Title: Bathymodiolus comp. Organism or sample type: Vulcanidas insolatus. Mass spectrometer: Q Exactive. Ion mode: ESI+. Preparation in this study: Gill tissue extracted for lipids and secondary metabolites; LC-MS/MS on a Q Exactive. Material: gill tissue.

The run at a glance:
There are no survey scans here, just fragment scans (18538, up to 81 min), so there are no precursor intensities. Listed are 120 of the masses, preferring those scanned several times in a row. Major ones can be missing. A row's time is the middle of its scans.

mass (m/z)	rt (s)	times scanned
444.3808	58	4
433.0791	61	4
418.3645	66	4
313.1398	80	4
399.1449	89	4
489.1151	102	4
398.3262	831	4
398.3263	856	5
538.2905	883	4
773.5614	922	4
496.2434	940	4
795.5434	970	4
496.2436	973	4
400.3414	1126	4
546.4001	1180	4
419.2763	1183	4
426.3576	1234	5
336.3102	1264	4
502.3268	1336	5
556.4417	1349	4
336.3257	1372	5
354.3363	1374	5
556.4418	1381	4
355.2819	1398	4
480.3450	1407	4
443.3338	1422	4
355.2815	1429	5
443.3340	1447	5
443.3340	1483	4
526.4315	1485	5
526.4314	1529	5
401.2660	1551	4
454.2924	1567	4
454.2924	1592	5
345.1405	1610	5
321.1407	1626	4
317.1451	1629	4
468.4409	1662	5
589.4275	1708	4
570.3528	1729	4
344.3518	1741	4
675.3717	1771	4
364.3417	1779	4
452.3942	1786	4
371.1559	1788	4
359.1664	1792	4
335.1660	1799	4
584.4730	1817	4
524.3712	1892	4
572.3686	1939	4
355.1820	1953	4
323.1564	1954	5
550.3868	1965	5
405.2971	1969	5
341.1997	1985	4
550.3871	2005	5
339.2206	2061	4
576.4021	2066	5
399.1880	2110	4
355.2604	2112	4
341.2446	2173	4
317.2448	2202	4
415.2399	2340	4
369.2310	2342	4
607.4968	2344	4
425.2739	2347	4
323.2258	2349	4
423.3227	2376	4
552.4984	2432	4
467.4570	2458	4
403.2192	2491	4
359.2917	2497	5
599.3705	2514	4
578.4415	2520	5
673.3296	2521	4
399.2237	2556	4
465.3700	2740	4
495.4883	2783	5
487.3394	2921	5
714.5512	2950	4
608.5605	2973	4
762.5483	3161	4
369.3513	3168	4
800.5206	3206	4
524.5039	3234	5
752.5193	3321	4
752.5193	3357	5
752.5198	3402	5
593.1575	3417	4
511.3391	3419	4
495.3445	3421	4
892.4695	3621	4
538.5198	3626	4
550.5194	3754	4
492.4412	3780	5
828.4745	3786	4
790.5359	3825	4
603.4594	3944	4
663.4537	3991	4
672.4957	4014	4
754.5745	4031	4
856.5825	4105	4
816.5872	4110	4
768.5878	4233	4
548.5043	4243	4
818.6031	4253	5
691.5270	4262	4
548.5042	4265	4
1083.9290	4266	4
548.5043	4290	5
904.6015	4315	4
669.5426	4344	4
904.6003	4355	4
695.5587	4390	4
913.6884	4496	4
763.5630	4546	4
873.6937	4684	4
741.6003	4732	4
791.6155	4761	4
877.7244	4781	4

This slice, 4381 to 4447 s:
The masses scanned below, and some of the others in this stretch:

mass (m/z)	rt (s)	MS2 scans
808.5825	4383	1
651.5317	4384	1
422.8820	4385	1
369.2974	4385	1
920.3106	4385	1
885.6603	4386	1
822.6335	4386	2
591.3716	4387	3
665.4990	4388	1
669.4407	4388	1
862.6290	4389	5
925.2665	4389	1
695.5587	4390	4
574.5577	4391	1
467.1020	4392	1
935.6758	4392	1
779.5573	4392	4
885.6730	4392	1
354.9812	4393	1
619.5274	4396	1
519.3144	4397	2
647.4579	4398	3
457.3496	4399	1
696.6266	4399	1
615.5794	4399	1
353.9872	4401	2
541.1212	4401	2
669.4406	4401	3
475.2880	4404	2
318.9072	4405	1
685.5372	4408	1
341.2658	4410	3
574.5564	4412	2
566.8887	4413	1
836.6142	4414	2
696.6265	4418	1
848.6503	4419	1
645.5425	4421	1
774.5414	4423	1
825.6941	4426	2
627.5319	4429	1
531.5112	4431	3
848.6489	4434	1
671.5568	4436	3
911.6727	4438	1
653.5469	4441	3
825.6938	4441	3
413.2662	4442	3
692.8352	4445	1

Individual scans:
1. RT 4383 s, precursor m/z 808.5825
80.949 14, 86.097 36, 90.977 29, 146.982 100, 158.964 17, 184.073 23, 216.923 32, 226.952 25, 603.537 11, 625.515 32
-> Likely formula C44H84NO8P ([M+Na]+, ion C44H84NNaO8P+).
Assigned peaks: 86.097 C5H12N+; 146.982 C2H5NaO4P+; 603.537 C39H71O4+

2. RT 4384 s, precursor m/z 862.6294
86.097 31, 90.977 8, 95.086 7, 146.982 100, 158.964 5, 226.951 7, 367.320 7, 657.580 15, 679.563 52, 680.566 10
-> Best ion formula, uncertain: C48H90NNaO8P+.
Assigned peaks: 86.097 C5H12N+; 95.086 C7H11+; 146.982 C2H5NaO4P+; 367.320 C21H44NaO3+; 657.580 C41H78NaO4+

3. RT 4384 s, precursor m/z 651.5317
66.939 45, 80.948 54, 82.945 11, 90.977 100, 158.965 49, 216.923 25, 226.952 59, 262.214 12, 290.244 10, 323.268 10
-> Reads as inorganic or metal-containing ion.

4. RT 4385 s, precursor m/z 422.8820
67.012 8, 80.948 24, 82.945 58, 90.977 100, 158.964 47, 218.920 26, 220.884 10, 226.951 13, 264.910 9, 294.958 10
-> Reads as inorganic or metal-containing ion.

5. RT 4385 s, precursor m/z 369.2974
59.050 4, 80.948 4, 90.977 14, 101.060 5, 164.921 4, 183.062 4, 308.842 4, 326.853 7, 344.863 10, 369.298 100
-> Small ions: 101.060 C5H9O2+. Formula: undetermined. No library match.

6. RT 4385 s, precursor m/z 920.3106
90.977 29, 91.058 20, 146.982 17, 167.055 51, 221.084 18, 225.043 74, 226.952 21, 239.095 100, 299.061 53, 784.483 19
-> Reads as siloxane background ion.

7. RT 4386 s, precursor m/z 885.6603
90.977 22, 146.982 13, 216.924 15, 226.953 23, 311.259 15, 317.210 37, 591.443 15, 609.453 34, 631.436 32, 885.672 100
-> Formula: undetermined. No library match.

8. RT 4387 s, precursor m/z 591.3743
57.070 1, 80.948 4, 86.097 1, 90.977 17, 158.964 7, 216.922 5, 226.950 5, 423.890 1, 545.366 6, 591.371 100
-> Small ions: 86.097 C5H12N+, 57.070 C4H9+. Formula: undetermined. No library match.

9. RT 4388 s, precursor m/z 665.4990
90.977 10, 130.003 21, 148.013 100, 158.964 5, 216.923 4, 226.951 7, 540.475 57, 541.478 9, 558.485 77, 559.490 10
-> Likely formula C36H71N2O5P ([M+Na]+, ion C36H71N2NaO5P+). Another ion of the same compound would help confirm this.
Assigned peaks: 148.013 C2H8NNaO3P+; 540.475 C34H63NNaO2+

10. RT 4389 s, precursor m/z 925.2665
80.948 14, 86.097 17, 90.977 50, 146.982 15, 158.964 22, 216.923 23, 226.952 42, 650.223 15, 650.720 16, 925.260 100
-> Small ions: 86.097 C5H12N+. Often a marker: 86.097 (leucine or isoleucine immonium); isomers are possible. Formula: undetermined. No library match.

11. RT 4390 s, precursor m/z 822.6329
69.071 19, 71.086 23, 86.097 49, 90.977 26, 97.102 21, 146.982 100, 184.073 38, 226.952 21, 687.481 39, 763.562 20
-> Best ion formula, uncertain: C46H90NNaO7P+.
Assigned peaks: 69.071 C5H9+; 71.086 C5H11+; 86.097 C5H12N+; 97.102 C7H13+; 146.982 C2H5NaO4P+; 763.562 C43H81NaO7P+

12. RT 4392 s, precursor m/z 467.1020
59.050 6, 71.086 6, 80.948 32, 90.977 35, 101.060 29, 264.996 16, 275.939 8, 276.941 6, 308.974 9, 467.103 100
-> Reads as inorganic or metal-containing ion.

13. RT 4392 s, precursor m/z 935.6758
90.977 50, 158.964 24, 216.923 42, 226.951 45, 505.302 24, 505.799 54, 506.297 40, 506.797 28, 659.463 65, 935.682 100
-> Formula: undetermined. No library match.

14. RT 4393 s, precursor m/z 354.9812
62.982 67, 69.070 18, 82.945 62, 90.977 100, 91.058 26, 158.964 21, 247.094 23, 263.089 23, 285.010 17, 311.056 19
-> Small ions: 69.070 C5H9+. Formula: undetermined. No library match.

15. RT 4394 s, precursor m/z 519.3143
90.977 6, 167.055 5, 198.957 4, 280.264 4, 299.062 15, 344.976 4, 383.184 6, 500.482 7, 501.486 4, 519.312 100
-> Formula: undetermined. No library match.

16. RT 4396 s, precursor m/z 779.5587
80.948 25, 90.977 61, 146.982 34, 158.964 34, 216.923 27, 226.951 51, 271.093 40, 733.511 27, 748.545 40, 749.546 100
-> Formula: undetermined. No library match.

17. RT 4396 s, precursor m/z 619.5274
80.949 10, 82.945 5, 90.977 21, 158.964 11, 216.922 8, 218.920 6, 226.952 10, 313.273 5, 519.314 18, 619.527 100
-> Reads as inorganic or metal-containing ion.

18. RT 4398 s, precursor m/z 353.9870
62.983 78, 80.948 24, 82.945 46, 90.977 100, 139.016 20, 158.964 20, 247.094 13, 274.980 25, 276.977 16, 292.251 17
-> Reads as inorganic or metal-containing ion.

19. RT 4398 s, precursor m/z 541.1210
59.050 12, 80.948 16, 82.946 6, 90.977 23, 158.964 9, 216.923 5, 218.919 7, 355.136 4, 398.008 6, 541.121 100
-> Formula: undetermined. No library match.

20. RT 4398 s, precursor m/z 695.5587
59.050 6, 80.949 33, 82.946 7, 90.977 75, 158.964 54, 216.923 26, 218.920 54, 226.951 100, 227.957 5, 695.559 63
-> Reads as inorganic or metal-containing ion.

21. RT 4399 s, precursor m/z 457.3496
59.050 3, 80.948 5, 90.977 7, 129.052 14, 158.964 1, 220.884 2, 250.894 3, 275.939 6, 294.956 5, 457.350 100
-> Small ions: 59.050 C3H7O+. Formula: undetermined. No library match.

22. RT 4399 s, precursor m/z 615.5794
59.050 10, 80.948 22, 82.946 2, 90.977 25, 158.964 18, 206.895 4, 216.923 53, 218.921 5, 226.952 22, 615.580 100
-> Reads as inorganic or metal-containing ion.

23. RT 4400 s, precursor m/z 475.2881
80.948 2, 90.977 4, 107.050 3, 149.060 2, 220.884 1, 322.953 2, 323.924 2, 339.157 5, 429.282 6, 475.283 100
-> Small ions: 107.050 C7H7O+. Formula: undetermined. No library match.

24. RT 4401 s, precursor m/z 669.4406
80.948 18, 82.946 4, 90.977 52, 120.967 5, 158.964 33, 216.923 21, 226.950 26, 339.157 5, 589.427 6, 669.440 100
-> The ion is C42H63NaO3P+. Another ion of the same compound would help confirm this. Some main peaks are unassigned, so the spectrum may be mixed.

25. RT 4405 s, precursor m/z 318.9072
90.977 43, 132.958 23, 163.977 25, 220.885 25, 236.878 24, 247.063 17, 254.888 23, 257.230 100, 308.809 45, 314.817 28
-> Reads as inorganic or metal-containing ion.

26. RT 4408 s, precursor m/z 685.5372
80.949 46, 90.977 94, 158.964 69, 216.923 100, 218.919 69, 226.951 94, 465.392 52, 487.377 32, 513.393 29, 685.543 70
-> Best ion formula, uncertain: C41H74NaO6+.

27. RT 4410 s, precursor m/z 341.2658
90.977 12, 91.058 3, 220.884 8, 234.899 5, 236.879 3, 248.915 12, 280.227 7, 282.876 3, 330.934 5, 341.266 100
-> Formula: undetermined. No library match.

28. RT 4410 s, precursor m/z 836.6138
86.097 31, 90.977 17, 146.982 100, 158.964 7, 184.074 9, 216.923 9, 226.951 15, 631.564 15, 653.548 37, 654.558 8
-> Likely formula C46H88NO8P ([M+Na]+, ion C46H88NNaO8P+).
Assigned peaks: 86.097 C5H12N+; 146.982 C2H5NaO4P+; 631.564 C39H76NaO4+; 654.558 C37H78NNaO4P+

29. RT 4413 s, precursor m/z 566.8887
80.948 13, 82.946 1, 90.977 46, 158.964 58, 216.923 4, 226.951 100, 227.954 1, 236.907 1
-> Reads as salt cluster ion.

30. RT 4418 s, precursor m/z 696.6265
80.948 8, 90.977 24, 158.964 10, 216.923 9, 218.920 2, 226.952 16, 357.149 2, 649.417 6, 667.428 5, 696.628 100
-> Reads as inorganic or metal-containing ion.

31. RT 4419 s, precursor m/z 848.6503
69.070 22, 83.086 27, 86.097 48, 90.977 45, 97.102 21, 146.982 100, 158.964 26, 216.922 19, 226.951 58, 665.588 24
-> Small ions: 97.102 C7H13+, 86.097 C5H12N+, 83.086 C6H11+, 69.070 C5H9+. Formula: undetermined. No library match.

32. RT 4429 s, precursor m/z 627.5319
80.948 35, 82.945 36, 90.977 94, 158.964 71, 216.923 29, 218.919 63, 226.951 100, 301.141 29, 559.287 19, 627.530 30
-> Reads as inorganic or metal-containing ion.

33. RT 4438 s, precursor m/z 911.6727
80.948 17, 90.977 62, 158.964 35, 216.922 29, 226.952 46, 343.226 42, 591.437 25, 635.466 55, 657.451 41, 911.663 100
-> Formula: undetermined. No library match.

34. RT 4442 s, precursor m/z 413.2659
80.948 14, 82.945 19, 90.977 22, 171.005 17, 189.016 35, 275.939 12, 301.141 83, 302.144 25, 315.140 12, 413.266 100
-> The ion is C24H38NaO4+.

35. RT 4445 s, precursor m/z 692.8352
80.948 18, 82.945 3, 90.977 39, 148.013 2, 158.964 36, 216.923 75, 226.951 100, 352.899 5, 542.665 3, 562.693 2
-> Reads as inorganic or metal-containing ion.

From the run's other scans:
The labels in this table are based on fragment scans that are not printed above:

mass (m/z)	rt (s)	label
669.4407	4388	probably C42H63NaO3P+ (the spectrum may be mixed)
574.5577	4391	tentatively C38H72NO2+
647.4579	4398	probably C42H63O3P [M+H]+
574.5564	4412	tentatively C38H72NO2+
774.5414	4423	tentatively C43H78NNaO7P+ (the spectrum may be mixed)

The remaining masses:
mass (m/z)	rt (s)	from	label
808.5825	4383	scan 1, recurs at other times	probably C44H84NO8P [M+Na]+ (perhaps background, or a peak's tail)
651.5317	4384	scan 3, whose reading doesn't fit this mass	unlabelled
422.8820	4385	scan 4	probably an inorganic or metal-containing ion
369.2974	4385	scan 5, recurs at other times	unlabelled (perhaps background, or a peak's tail)
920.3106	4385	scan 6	probably a siloxane background ion
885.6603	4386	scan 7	unlabelled
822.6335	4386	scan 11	tentatively C46H90NNaO7P+
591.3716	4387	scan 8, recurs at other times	unlabelled (perhaps background, or a peak's tail)
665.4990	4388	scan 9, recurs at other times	probably C36H71N2O5P [M+Na]+ (perhaps background, or a peak's tail)
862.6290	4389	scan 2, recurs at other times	tentatively C48H90NNaO8P+ (perhaps background, or a peak's tail)
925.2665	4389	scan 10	unlabelled
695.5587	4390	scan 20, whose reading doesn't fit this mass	unlabelled
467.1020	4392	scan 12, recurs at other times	probably an inorganic or metal-containing ion (perhaps background, or a peak's tail)
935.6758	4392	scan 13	unlabelled
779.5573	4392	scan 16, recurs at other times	unlabelled (perhaps background, or a peak's tail)
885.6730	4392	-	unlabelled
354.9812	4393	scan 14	unlabelled
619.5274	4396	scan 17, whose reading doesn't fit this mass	unlabelled
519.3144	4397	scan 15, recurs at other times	unlabelled (perhaps background, or a peak's tail)
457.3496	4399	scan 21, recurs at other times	unlabelled (perhaps background, or a peak's tail)
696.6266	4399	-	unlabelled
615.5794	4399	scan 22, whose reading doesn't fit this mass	unlabelled
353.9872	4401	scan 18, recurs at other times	probably an inorganic or metal-containing ion (perhaps background, or a peak's tail)
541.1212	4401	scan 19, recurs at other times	unlabelled (perhaps background, or a peak's tail)
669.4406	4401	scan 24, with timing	probably [M+Na]+ of the molecule that gives 647.4579 (C42H63O3P)
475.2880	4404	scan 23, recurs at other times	unlabelled (perhaps background, or a peak's tail)
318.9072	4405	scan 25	probably an inorganic or metal-containing ion
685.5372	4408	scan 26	tentatively C41H74NaO6+
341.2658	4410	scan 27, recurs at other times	unlabelled (perhaps background, or a peak's tail)
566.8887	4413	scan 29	probably a salt cluster ion
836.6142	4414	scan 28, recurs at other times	probably C46H88NO8P [M+Na]+ (perhaps background, or a peak's tail)
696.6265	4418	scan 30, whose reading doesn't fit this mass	unlabelled
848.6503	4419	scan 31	unlabelled
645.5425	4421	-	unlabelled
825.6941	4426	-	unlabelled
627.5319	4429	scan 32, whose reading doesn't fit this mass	unlabelled
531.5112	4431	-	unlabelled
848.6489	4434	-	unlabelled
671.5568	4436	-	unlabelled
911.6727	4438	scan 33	unlabelled
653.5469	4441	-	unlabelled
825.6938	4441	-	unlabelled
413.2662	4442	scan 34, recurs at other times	probably C24H38NaO4+ (perhaps background, or a peak's tail)
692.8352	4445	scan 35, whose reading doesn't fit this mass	unlabelled

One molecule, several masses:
- At 4398 s, 2 masses probably come from one molecule, C42H63O3P: 647.4579 [M+H]+ and 669.4406 [M+Na]+.